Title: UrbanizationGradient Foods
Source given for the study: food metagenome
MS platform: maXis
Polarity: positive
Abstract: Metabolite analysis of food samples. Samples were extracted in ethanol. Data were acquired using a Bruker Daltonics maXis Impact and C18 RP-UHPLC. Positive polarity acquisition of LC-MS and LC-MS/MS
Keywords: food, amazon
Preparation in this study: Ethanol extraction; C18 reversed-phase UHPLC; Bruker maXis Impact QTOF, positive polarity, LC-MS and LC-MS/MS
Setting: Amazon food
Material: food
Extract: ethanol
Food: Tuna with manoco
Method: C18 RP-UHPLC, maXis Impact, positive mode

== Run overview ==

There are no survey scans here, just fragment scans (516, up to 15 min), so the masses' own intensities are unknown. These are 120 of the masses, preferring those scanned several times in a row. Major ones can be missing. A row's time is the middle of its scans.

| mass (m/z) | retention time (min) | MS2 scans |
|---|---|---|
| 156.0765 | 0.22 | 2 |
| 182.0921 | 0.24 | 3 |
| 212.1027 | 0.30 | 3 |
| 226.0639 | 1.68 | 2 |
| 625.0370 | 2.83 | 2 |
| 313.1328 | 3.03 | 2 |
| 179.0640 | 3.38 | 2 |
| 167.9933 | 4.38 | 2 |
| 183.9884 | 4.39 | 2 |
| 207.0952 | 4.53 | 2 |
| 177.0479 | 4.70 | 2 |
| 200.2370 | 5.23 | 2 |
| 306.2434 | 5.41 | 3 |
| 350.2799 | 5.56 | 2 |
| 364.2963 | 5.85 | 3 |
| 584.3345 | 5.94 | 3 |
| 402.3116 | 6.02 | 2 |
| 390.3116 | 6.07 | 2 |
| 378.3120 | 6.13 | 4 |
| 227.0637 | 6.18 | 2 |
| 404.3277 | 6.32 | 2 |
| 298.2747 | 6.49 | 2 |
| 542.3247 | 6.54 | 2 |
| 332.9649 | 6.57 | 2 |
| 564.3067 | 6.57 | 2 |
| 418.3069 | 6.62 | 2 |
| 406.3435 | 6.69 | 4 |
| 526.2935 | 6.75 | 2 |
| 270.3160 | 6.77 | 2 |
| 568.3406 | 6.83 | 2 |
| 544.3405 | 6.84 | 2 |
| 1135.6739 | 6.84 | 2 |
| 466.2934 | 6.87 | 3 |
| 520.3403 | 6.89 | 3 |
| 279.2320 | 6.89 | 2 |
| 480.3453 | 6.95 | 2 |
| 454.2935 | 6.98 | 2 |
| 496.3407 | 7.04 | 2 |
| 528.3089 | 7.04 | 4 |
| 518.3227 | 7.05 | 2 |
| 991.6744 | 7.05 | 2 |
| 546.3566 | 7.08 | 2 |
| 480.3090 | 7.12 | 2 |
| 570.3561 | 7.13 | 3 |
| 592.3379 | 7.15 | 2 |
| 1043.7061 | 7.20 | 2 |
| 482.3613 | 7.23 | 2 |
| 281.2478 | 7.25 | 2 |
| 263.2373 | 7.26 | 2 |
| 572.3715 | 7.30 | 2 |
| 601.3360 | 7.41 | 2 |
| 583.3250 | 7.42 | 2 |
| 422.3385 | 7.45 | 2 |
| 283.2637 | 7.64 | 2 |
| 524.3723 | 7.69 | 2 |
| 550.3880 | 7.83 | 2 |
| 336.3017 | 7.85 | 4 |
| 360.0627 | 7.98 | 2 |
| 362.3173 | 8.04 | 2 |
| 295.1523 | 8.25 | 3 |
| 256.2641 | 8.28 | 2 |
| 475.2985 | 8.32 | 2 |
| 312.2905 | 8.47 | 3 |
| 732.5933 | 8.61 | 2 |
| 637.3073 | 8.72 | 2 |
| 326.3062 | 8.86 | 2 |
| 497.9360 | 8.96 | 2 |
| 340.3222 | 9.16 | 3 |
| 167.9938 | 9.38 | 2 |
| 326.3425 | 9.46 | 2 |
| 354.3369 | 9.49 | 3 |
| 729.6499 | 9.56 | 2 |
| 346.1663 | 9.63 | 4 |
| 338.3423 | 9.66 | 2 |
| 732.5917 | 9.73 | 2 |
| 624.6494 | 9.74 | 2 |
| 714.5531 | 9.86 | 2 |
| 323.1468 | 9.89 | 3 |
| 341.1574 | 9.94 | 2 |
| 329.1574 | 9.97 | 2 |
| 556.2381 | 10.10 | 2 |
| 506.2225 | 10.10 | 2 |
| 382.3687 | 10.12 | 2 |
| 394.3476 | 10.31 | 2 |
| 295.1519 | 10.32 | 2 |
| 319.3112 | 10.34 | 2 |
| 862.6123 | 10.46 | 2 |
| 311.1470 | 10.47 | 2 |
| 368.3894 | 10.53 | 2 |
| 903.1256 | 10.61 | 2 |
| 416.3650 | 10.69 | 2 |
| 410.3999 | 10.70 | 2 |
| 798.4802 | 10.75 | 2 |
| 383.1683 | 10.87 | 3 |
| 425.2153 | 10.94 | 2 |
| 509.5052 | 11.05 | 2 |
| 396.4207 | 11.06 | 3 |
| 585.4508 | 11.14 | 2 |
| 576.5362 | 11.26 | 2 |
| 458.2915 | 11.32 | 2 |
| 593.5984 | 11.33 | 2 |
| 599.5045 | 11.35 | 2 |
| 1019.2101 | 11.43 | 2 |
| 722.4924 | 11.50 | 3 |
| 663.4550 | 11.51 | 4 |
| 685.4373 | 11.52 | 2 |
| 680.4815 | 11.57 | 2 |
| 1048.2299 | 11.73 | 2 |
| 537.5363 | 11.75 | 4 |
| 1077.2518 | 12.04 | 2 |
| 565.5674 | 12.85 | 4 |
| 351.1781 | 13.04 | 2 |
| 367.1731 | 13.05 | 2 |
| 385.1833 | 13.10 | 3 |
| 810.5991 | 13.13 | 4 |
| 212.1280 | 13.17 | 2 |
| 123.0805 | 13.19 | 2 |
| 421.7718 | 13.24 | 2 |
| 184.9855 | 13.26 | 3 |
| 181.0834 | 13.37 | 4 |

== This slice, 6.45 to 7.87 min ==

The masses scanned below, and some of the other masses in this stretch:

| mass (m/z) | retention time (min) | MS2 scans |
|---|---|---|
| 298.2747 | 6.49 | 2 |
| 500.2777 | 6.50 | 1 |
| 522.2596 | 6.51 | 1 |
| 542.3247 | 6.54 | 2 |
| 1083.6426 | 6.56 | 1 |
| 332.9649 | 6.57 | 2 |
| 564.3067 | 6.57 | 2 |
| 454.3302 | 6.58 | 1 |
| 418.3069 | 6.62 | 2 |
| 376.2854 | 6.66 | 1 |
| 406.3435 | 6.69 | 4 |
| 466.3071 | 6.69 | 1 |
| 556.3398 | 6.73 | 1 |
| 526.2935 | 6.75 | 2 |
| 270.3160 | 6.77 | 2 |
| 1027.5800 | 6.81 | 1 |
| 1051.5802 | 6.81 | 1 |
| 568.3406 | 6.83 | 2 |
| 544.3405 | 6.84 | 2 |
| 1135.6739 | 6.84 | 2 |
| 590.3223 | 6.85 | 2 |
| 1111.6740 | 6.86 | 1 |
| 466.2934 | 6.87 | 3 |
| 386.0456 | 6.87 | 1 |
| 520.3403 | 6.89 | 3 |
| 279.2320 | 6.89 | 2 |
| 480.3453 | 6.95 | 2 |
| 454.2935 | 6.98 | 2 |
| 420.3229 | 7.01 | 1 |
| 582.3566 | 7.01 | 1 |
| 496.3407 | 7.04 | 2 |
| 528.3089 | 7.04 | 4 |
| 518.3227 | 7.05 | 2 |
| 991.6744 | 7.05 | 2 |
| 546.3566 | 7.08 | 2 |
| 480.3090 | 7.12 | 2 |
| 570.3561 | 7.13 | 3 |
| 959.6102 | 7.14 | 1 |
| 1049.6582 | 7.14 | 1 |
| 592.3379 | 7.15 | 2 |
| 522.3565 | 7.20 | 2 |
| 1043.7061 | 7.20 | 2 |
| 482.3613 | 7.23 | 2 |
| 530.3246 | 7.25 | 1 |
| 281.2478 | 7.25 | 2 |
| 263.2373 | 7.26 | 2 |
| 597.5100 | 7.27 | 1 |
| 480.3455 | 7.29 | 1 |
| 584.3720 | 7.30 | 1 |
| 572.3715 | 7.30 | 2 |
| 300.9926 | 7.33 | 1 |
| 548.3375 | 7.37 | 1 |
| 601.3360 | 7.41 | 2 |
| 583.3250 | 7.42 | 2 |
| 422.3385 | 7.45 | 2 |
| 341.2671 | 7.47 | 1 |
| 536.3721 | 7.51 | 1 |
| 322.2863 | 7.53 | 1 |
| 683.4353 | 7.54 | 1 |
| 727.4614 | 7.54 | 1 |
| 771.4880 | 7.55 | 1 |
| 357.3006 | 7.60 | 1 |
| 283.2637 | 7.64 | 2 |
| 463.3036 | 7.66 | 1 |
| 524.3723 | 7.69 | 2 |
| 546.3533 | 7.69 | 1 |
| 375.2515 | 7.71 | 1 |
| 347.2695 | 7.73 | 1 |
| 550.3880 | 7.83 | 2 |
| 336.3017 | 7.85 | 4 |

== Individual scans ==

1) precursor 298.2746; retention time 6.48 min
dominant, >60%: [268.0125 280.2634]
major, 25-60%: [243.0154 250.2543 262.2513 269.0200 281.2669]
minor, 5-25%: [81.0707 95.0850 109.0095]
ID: The ion is C18H36NO2+.

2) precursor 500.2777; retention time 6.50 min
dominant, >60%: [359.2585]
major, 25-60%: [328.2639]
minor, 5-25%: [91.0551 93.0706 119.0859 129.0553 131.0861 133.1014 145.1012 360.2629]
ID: Lipid: LPE 20:5 (C25H42NO7P, [M+H]+).
Fragment ions:
91.0551 = C7H7+
93.0706 = C7H9+
119.0859 = C9H11+
129.0553 = C6H9O3+
131.0861 = C10H11+
133.1014 = C10H13+
145.1012 = C11H13+
328.2639 = C22H34NO+ loss of C3H9O6P
359.2585 = C23H35O3+ loss of C2H8NO4P

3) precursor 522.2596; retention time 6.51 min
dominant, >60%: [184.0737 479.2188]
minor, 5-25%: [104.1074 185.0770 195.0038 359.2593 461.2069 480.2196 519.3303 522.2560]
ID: Elutes with scan 2, and together they fit one molecule, C25H42NO7P, as [M+H]+ there and [M+Na]+ here. That would make the ion C25H42NNaO7P+.
Fragment ions:
104.1074 = C5H14NO+
195.0038 = C3H9NaO6P+
359.2593 = C23H35O3+ loss of C2H7NNaO4P
461.2069 = C23H35NaO6P+ loss of C2H7NO
479.2188 = C23H37NaO7P+ loss of C2H5N
522.2560 = C25H42NNaO7P+ (precursor)

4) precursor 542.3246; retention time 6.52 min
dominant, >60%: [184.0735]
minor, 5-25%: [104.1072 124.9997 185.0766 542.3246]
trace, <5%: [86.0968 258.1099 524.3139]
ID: lysophosphatidylcholine; LPC 20:5; C28H48NO7P; [M+H]+.
Fragment ions:
86.0968 = C5H12N+
104.1072 = C5H14NO+
124.9997 = C2H6O4P+
184.0735 = C5H15NO4P+
542.3246 = C28H49NO7P+ (precursor)

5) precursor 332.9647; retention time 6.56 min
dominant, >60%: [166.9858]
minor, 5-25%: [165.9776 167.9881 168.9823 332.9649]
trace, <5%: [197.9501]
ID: Reads as inorganic or metal-containing ion. This scan alone may not settle the call.

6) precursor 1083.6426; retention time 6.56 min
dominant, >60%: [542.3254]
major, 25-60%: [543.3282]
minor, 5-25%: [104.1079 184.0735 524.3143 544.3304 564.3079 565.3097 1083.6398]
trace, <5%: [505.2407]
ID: Comes out with scan 4, and the two masses fit one molecule, C28H48NO7P, as [M+H]+ there and [2M+H]+ here. So this ion is probably C56H97N2O14P2+.

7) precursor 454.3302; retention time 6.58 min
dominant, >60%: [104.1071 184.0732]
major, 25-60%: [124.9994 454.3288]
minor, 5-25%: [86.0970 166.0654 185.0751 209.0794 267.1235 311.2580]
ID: Likely the lipid LPC O-14:0 (C22H48NO6P, [M+H]+).
Fragment ions:
86.0970 = C5H12N+
104.1071 = C5H14NO+
124.9994 = C2H6O4P+
184.0732 = C5H15NO4P+
311.2580 = C19H35O3+
454.3288 = C22H49NO6P+ (precursor)

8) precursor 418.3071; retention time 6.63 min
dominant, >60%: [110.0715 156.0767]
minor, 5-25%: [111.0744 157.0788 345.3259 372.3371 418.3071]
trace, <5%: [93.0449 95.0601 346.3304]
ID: C24H40N3O3+; most likely C24H39N3O3 as [M+H]+. No structure assigned.
Fragment ions:
95.0601 = C5H7N2+
110.0715 = C5H8N3+
156.0767 = C6H10N3O2+
418.3071 = C24H40N3O3+ (precursor)

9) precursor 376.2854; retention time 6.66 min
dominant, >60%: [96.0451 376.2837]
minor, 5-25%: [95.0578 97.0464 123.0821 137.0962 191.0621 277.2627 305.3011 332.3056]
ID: Ion formula probably C23H38NO3+.
Fragment ions:
96.0451 = C5H6NO+
137.0962 = C9H13O+
376.2837 = C23H38NO3+ (precursor)

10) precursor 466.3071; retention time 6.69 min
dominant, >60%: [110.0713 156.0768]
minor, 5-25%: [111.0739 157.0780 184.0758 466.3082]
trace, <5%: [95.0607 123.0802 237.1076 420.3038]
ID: Lipid *NC(Cc1ncc[nH]1)C(=O)O with * = one 22:6 acyl chain (C28H39N3O3, [M+H]+), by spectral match.
Fragment ions:
95.0607 = C5H7N2+
110.0713 = C5H8N3+
156.0768 = C6H10N3O2+
466.3082 = C28H40N3O3+ (precursor)

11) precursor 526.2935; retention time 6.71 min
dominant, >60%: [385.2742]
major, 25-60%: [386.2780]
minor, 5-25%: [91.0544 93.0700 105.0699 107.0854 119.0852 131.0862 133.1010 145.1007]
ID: Lipid: LPE 22:6 (C27H44NO7P, [M+H]+).
Fragment ions:
91.0544 = C7H7+
93.0700 = C7H9+
105.0699 = C8H9+
107.0854 = C8H11+
119.0852 = C9H11+
131.0862 = C10H11+
133.1010 = C10H13+
145.1007 = C11H13+
385.2742 = C25H37O3+ loss of C2H8NO4P

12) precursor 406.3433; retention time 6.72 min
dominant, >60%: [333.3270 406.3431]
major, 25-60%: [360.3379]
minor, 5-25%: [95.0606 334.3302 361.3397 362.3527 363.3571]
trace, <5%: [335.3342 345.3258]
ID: C24H44N3O2+; most likely C24H43N3O2 as [M+H]+. No structure assigned. Class: Carboxylic acids and derivatives.
Fragment ions:
95.0606 = C5H7N2+
333.3270 = C22H41N2+ loss of C2H3NO2
345.3258 = C23H41N2+ loss of CH3NO2
360.3379 = C23H42N3+ loss of CH2O2
362.3527 = C23H44N3+ loss of CO2
406.3431 = C24H44N3O2+ (precursor)

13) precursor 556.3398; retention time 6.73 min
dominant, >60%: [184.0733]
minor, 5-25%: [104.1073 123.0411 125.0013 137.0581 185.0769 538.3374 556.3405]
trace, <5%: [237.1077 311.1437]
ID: lysophosphatidylcholine; LPC 21:5; C29H50NO7P; [M+H]+.
Fragment ions:
104.1073 = C5H14NO+
184.0733 = C5H15NO4P+
556.3405 = C29H51NO7P+ (precursor)

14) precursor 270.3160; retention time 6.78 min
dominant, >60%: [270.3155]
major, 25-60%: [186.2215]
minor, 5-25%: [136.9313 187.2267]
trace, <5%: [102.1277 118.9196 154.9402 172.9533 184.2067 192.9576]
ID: The ion is C18H40N+. Possibly formed in the source.
Fragment ions:
102.1277 = C6H16N+ loss of C12H24
184.2067 = C12H26N+ loss of C6H14
186.2215 = C12H28N+ loss of C6H12
270.3155 = C18H40N+ (precursor)

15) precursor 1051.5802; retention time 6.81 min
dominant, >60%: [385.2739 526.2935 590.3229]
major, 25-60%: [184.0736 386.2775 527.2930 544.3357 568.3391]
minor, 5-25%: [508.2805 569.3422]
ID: Elutes with scan 11, and the two masses fit one molecule, C27H44NO7P, as [M+H]+ there and [2M+H]+ here. So this ion is probably C54H89N2O14P2+.

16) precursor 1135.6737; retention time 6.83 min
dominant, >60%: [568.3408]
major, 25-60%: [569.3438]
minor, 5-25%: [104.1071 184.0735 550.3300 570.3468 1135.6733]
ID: The ion is C60H101N2O14P2+. Some main peaks are unassigned, so the spectrum may be mixed.

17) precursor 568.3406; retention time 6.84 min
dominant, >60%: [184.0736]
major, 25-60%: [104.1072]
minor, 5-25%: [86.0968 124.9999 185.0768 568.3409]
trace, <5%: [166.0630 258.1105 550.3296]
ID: lysophosphatidylcholine; LPC 22:6; C30H50NO7P; [M+H]+.
Fragment ions:
86.0968 = C5H12N+
104.1072 = C5H14NO+
124.9999 = C2H6O4P+
184.0736 = C5H15NO4P+
568.3409 = C30H51NO7P+ (precursor)

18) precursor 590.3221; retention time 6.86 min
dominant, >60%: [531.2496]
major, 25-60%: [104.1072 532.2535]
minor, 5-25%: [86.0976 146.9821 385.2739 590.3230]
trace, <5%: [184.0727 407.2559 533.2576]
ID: Elutes with scan 17, and the two masses fit one molecule, C30H50NO7P, as [M+H]+ there and [M+Na]+ here. A weak lead: LPC 22:6, C30H50NO7P, [M+Na]+.
Fragment ions:
104.1072 = C5H14NO+
146.9821 = C2H5NaO4P+
385.2739 = C25H37O3+
531.2496 = C27H41NaO7P+ loss of C3H9N
590.3230 = C30H50NNaO7P+ (precursor)

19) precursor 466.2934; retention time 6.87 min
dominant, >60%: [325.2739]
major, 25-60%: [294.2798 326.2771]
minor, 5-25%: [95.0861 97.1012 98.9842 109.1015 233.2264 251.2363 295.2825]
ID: The ion is C22H45NO7P+. Class: Glycerophospholipids.
Fragment ions:
95.0861 = C7H11+
97.1012 = C7H13+
98.9842 = H4O4P+
109.1015 = C8H13+
233.2264 = C17H29+
251.2363 = C17H31O+
294.2798 = C19H36NO+ loss of C3H9O6P
325.2739 = C20H37O3+ loss of C2H8NO4P

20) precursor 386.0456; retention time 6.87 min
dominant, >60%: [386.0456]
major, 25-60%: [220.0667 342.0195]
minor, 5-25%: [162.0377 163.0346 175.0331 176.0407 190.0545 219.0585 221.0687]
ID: C18H16N3OS3+; most likely C18H15N3OS3 as [M+H]+. No structure assigned.
Possible structures for C18H15N3OS3 [M+H]+ (probability):
c1ccc2sc(Sc3ccc4nc(N5CCOCC5)sc4c3)nc2c1 (in silico) 0.11
c1ccc2sc(Sc3cc4c(N5CCOCC5)nccc4s3)nc2c1 (in silico) 0.03
not listed 0.86
Fragment ions:
162.0377 = C9H8NS+
175.0331 = C9H7N2S+
176.0407 = C9H8N2S+•
219.0585 = C11H11N2OS+ loss of C7H5NS2
220.0667 = C11H12N2OS+•
342.0195 = C16H12N3S3+ loss of C2H4O
386.0456 = C18H16N3OS3+ (precursor)

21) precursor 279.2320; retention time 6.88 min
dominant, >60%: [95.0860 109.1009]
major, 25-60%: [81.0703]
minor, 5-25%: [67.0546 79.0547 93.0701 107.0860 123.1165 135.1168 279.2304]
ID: FA 18:3, C18H30O2, [M+H]+ (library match).
Fragment ions:
67.0546 = C5H7+
79.0547 = C6H7+
81.0703 = C6H9+ loss of C12H22O2
93.0701 = C7H9+ loss of C11H22O2
95.0860 = C7H11+ loss of C11H20O2
107.0860 = C8H11+ loss of C10H20O2
109.1009 = C8H13+ loss of C10H18O2
123.1165 = C9H15+ loss of C9H16O2
135.1168 = C10H15+ loss of C8H16O2
279.2304 = C18H31O2+ (precursor)

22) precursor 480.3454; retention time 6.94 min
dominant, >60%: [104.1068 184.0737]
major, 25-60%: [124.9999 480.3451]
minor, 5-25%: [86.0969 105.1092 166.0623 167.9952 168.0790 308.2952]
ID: C24H51NO6P+; most likely C24H50NO6P as [M+H]+. No structure assigned. Class: Glycerophospholipids.
Fragment ions:
86.0969 = C5H12N+
104.1068 = C5H14NO+
124.9999 = C2H6O4P+
166.0623 = C5H13NO3P+
168.0790 = C5H15NO3P+
184.0737 = C5H15NO4P+
308.2952 = C20H38NO+
480.3451 = C24H51NO6P+ (precursor)

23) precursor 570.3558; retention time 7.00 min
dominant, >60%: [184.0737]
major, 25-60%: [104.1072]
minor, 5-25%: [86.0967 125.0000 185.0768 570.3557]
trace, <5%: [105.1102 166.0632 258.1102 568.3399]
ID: lysophosphatidylcholine; LPC 22:5; C30H52NO7P; [M+H]+.
Fragment ions:
86.0967 = C5H12N+
104.1072 = C5H14NO+
125.0000 = C2H6O4P+
166.0632 = C5H13NO3P+
184.0737 = C5H15NO4P+
570.3557 = C30H53NO7P+ (precursor)

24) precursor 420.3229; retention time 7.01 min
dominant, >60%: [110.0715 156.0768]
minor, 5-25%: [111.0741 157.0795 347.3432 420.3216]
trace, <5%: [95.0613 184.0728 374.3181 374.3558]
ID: A weak lead: FA 18:1 amide of histidine, C24H41N3O3, [M+H]+.
Fragment ions:
110.0715 = C5H8N3+
156.0768 = C6H10N3O2+
374.3181 = C23H40N3O+ loss of CH2O2
420.3216 = C24H42N3O3+ (precursor)

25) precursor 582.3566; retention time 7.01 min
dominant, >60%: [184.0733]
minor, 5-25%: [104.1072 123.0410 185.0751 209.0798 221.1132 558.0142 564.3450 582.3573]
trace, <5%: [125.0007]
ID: LPC 23:6, C31H52NO7P, [M+H]+; lysophosphatidylcholine by its class-specific fragments.
Fragment ions:
104.1072 = C5H14NO+
125.0007 = C2H6O4P+
184.0733 = C5H15NO4P+
564.3450 = C31H51NO6P+ loss of H2O
582.3573 = C31H53NO7P+ (precursor)

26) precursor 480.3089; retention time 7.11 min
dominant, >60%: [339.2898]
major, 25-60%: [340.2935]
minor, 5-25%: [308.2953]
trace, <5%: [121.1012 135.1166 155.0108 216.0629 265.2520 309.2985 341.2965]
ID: Level 3: LPE 18:1 | C23H46NO7P | [M+H]+. The chain is known only by its carbons and double bonds.
Fragment ions:
308.2953 = C20H38NO+ loss of C3H9O6P
339.2898 = C21H39O3+ loss of C2H8NO4P

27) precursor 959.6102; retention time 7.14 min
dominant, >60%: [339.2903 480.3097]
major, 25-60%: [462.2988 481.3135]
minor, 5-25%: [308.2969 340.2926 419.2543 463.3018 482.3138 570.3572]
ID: Appears at about the same time as scan 26, and the two masses fit one molecule, C23H46NO7P, as [M+H]+ there and [2M+H]+ here. So this ion is probably C46H93N2O14P2+.
Fragment ions:
339.2903 = C21H39O3+

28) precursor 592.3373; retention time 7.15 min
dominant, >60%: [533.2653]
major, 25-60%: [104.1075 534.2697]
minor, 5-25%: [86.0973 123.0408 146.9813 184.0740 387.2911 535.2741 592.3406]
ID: Elutes with scan 23, and the two masses fit one molecule, C30H52NO7P, as [M+H]+ there and [M+Na]+ here. A weak lead: LPC 22:5, C30H52NO7P, [M+Na]+.
Fragment ions:
86.0973 = C5H12N+
104.1075 = C5H14NO+
146.9813 = C2H5NaO4P+
387.2911 = C25H39O3+
533.2653 = C27H43NaO7P+ loss of C3H9N
592.3406 = C30H52NNaO7P+ (precursor)

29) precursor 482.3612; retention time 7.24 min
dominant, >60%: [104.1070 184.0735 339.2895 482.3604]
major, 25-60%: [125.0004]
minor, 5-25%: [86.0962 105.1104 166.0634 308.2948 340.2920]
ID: [M+H]+ of C24H52NO6P. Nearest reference: LPC O-16:0; the fit is partial. Compound class: ether lysophosphatidylcholine.
Fragment ions:
86.0962 = C5H12N+
104.1070 = C5H14NO+
125.0004 = C2H6O4P+
166.0634 = C5H13NO3P+
184.0735 = C5H15NO4P+
482.3604 = C24H53NO6P+ (precursor)

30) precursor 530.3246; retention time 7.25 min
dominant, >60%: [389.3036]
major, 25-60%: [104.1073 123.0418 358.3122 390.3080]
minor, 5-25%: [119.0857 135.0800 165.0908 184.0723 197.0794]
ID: Ion formula probably C27H49NO7P+. Class: Glycerophospholipids.
Fragment ions:
104.1073 = C5H14NO+
119.0857 = C9H11+
135.0800 = C9H11O+
165.0908 = C10H13O2+
358.3122 = C24H40NO+ loss of C3H9O6P
389.3036 = C25H41O3+ loss of C2H8NO4P

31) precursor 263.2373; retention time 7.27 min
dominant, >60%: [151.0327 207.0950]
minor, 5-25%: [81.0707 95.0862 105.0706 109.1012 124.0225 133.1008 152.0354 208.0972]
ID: The ion is C18H31O+. Some main peaks are unassigned, so the spectrum may be mixed.

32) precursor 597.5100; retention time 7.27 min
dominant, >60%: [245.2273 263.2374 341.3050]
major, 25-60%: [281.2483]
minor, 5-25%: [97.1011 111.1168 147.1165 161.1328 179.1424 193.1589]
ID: The ion is C36H69O6+. Class: Fatty Acyls.
Fragment ions:
97.1011 = C7H13+
111.1168 = C8H15+
147.1165 = C11H15+
161.1328 = C12H17+
179.1424 = C12H19O+
193.1589 = C13H21O+
245.2273 = C18H29+
263.2374 = C18H31O+
281.2483 = C18H33O2+
341.3050 = C21H41O3+

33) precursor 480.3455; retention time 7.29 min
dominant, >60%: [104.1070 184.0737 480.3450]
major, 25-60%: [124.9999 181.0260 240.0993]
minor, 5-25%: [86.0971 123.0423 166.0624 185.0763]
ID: C24H51NO6P+; most likely C24H50NO6P as [M+H]+. No structure assigned.
Fragment ions:
86.0971 = C5H12N+
104.1070 = C5H14NO+
124.9999 = C2H6O4P+
166.0624 = C5H13NO3P+
181.0260 = C5H10O5P+
184.0737 = C5H15NO4P+
240.0993 = C8H19NO5P+
480.3450 = C24H51NO6P+ (precursor)

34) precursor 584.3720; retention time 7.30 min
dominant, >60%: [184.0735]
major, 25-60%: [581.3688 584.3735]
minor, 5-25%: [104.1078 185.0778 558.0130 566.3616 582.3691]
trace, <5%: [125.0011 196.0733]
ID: Level 3: LPC 23:5 | C31H54NO7P | [M+H]+. Double-bond position and branching are not determined.
Fragment ions:
104.1078 = C5H14NO+
184.0735 = C5H15NO4P+
196.0733 = C6H15NO4P+
566.3616 = C31H53NO6P+ loss of H2O
584.3735 = C31H55NO7P+ (precursor)

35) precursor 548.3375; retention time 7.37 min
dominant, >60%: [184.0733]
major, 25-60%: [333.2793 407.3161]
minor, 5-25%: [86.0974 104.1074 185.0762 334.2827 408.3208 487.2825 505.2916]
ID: Ion formula probably C27H51NO8P+. Class: Glycerophospholipids.
Fragment ions:
86.0974 = C5H12N+
104.1074 = C5H14NO+
184.0733 = C5H15NO4P+
333.2793 = C22H37O2+
407.3161 = C25H43O4+ loss of C2H8NO4P
487.2825 = C25H44O7P+ loss of C2H7NO
505.2916 = C25H46O8P+ loss of C2H5N

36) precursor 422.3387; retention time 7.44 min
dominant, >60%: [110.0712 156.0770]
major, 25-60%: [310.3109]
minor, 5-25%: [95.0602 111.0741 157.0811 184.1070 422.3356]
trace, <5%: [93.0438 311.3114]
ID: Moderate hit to His-C18:0, C(C)CCCCCCCCCCCCCCCC(=O)NC(Cc1ncc[nH]1)C(=O)O; C24H43N3O3 as [M+H]+. The formula is firmer than the structure. Chain, branch and double-bond positions are not determined.
Fragment ions:
95.0602 = C5H7N2+
110.0712 = C5H8N3+
156.0770 = C6H10N3O2+
422.3356 = C24H44N3O3+ (precursor)

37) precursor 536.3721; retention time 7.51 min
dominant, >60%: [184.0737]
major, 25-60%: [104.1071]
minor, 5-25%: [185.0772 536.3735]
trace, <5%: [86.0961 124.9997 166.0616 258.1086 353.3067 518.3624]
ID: lysophosphatidylcholine; LPC 19:1; C27H54NO7P; [M+H]+.
Fragment ions:
104.1071 = C5H14NO+
184.0737 = C5H15NO4P+
518.3624 = C27H53NO6P+ loss of H2O
536.3735 = C27H55NO7P+ (precursor)

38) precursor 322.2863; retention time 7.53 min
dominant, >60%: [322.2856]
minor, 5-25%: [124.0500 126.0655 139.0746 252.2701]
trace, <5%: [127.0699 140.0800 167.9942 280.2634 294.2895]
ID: By mass alone: 126.0655 C5H8N3O+, 124.0500 C5H6N3O+. No confident formula. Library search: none.

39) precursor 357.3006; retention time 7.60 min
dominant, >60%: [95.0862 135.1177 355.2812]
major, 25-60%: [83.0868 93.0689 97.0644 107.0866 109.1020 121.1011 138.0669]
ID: A weak lead: MG 18:1, C21H40O4, [M+H]+.

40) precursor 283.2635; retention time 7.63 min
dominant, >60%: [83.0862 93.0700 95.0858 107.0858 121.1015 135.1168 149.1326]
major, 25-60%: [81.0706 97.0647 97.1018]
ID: C18H35O2+; most likely C18H34O2 as [M+H]+. No structure assigned. Class: Fatty Acyls.
Fragment ions:
81.0706 = C6H9+
83.0862 = C6H11+
93.0700 = C7H9+
95.0858 = C7H11+ loss of C11H24O2
97.0647 = C6H9O+ loss of C12H26O
97.1018 = C7H13+ loss of C11H22O2
107.0858 = C8H11+
121.1015 = C9H13+
135.1168 = C10H15+
149.1326 = C11H17+

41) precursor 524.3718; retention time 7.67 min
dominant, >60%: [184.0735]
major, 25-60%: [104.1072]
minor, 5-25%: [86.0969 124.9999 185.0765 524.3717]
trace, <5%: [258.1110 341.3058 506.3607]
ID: Lipid: LPC 18:0 (C26H54NO7P, [M+H]+).
Fragment ions:
86.0969 = C5H12N+
104.1072 = C5H14NO+
124.9999 = C2H6O4P+
184.0735 = C5H15NO4P+
341.3058 = C21H41O3+ loss of C5H14NO4P
506.3607 = C26H53NO6P+ loss of H2O
524.3717 = C26H55NO7P+ (precursor)

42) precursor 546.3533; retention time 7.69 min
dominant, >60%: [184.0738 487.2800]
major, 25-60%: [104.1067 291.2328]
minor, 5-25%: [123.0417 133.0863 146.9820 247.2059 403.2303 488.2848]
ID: Elutes with scan 41, and together they fit one molecule, C26H54NO7P, as [M+H]+ there and [M+Na]+ here. That would make the ion C26H54NNaO7P+.
Fragment ions:
104.1067 = C5H14NO+
146.9820 = C2H5NaO4P+
247.2059 = C17H27O+
291.2328 = C19H31O2+
487.2800 = C23H45NaO7P+ loss of C3H9N

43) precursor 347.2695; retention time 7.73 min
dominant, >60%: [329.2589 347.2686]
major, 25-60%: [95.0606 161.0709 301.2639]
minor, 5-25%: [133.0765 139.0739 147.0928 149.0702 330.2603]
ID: The ion is C21H35N2O2+.
Fragment ions:
95.0606 = C5H7N2+
133.0765 = C8H9N2+
147.0928 = C9H11N2+
149.0702 = C8H9N2O+ loss of C13H26O
161.0709 = C9H9N2O+ loss of C12H26O
301.2639 = C20H33N2+ loss of CH2O2
329.2589 = C21H33N2O+ loss of H2O
347.2686 = C21H35N2O2+ (precursor)

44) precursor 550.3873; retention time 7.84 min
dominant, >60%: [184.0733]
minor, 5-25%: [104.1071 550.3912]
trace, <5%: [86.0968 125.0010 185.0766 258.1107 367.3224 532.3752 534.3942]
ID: Level 3: LPC 20:1 | C28H56NO7P | [M+H]+.
Fragment ions:
104.1071 = C5H14NO+
184.0733 = C5H15NO4P+
258.1107 = C8H21NO6P+
550.3912 = C28H57NO7P+ (precursor)

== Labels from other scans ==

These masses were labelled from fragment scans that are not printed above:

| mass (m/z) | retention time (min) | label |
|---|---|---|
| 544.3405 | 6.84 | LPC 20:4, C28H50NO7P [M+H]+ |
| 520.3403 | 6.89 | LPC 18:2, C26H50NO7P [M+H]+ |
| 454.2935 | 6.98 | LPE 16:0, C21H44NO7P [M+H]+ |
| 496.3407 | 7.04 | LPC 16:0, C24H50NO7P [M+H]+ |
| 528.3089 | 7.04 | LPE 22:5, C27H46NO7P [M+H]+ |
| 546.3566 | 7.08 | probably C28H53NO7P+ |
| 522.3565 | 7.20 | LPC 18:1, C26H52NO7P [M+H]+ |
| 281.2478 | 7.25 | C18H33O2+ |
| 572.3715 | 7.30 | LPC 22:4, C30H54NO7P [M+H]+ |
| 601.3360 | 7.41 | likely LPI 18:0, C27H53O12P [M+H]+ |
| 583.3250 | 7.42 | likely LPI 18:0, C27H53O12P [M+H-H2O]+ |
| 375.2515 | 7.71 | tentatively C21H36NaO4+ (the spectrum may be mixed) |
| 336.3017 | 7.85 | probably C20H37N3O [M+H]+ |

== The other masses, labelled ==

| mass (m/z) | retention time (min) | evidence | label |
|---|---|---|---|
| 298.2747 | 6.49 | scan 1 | probably C18H36NO2+ |
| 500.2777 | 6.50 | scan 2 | LPE 20:5, C25H42NO7P [M+H]+ |
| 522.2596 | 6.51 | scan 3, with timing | probably [M+Na]+ of the molecule that gives 500.2777 (LPE 20:5) |
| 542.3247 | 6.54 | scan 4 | LPC 20:5, C28H48NO7P [M+H]+ |
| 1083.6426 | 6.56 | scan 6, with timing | probably [2M+H]+ of the molecule that gives 542.3247 (LPC 20:5) |
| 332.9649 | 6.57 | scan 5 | probably an inorganic or metal-containing ion |
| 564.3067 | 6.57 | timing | probably [M+Na]+ of the molecule that gives 542.3247 (LPC 20:5) |
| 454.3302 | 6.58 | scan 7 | likely LPC O-14:0, C22H48NO6P [M+H]+ |
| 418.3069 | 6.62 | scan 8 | probably C24H39N3O3 [M+H]+ |
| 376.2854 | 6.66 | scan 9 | tentatively C23H38NO3+ |
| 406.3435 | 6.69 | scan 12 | probably C24H43N3O2 [M+H]+ |
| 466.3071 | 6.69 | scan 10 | probably C28H39N3O3 [M+H]+ |
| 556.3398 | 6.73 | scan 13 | LPC 21:5, C29H50NO7P [M+H]+ |
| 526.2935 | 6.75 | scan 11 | LPE 22:6, C27H44NO7P [M+H]+ |
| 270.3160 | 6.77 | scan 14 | C18H40N+ |
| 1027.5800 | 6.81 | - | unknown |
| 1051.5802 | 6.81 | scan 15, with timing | probably [2M+H]+ of the molecule that gives 526.2935 (LPE 22:6) |
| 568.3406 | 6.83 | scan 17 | LPC 22:6, C30H50NO7P [M+H]+ |
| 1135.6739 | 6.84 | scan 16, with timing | probably [2M+H]+ of the molecule that gives 568.3406 (LPC 22:6) |
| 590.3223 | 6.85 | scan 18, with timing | probably [M+Na]+ of the molecule that gives 568.3406 (LPC 22:6) |
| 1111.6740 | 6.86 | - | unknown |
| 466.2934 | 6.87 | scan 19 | C22H45NO7P+ |
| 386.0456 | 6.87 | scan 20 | probably C18H15N3OS3 [M+H]+ |
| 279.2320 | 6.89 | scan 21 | putatively FA 18:3, C18H30O2 [M+H]+ |
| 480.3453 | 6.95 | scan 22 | probably C24H50NO6P [M+H]+ |
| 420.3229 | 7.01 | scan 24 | tentatively FA 18:1 amide of histidine, C24H41N3O3 [M+H]+ |
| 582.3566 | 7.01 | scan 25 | LPC 23:6, C31H52NO7P [M+H]+ |
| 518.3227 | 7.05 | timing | probably [M+Na]+ of the molecule that gives 496.3407 (LPC 16:0) |
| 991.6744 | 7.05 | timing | probably [2M+H]+ of the molecule that gives 496.3407 (LPC 16:0) |
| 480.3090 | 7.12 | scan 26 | LPE 18:1, C23H46NO7P [M+H]+ |
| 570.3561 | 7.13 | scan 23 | LPC 22:5, C30H52NO7P [M+H]+ |
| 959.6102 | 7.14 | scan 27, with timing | probably [2M+H]+ of the molecule that gives 480.3090 (LPE 18:1) |
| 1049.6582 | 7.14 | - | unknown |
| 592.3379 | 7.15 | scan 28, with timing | probably [M+Na]+ of the molecule that gives 570.3561 (LPC 22:5) |
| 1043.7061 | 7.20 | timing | probably [2M+H]+ of the molecule that gives 522.3565 (LPC 18:1) |
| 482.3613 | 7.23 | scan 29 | tentatively LPC O-16:0 or an isomer, C24H52NO6P [M+H]+ |
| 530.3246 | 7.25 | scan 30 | tentatively C27H49NO7P+ |
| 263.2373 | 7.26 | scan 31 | probably C18H31O+ (the spectrum may be mixed) |
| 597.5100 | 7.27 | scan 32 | C36H69O6+ |
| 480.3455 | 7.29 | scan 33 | probably C24H50NO6P [M+H]+ |
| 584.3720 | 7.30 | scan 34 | LPC 23:5, C31H54NO7P [M+H]+ |
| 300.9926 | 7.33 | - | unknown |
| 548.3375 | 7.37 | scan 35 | tentatively C27H51NO8P+ |
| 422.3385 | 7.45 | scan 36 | tentatively His-C18:0 or an isomer, C24H43N3O3 [M+H]+ |
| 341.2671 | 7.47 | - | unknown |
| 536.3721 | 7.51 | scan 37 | LPC 19:1, C27H54NO7P [M+H]+ |
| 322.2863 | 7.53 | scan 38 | unknown |
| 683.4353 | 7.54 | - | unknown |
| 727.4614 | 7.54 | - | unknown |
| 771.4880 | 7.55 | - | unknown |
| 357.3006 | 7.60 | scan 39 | tentatively MG 18:1, C21H40O4 [M+H]+ |
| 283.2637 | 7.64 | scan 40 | probably C18H34O2 [M+H]+ |
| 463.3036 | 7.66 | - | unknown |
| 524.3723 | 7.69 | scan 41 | LPC 18:0, C26H54NO7P [M+H]+ |
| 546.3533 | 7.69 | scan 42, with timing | probably [M+Na]+ of the molecule that gives 524.3723 (LPC 18:0) |
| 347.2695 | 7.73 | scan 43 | C21H35N2O2+ |
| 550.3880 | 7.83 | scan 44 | LPC 20:1, C28H56NO7P [M+H]+ |

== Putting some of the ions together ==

- At 6.50 min, 2 masses probably come from one molecule, LPE 20:5 (C25H42NO7P): 500.2777 [M+H]+ and 522.2596 [M+Na]+.
- At 6.54 min, 3 masses probably come from one molecule, LPC 20:5 (C28H48NO7P): 542.3247 [M+H]+, 564.3067 [M+Na]+ and 1083.6426 [2M+H]+.
- At 6.75 min, 2 masses probably come from one molecule, LPE 22:6 (C27H44NO7P): 526.2935 [M+H]+ and 1051.5802 [2M+H]+.
- At 6.83 min, 3 masses probably come from one molecule, LPC 22:6 (C30H50NO7P): 568.3406 [M+H]+, 590.3223 [M+Na]+ and 1135.6739 [2M+H]+.
- At 7.04 min, 3 masses probably come from one molecule, LPC 16:0 (C24H50NO7P): 496.3407 [M+H]+, 518.3227 [M+Na]+ and 991.6744 [2M+H]+.
- At 7.12 min, 2 masses probably come from one molecule, LPE 18:1 (C23H46NO7P): 480.3090 [M+H]+ and 959.6102 [2M+H]+.
- At 7.13 min, 2 masses probably come from one molecule, LPC 22:5 (C30H52NO7P): 570.3561 [M+H]+ and 592.3379 [M+Na]+.
- At 7.20 min, 2 masses probably come from one molecule, LPC 18:1 (C26H52NO7P): 522.3565 [M+H]+ and 1043.7061 [2M+H]+.
- At 7.69 min, 2 masses probably come from one molecule, LPC 18:0 (C26H54NO7P): 524.3723 [M+H]+ and 546.3533 [M+Na]+.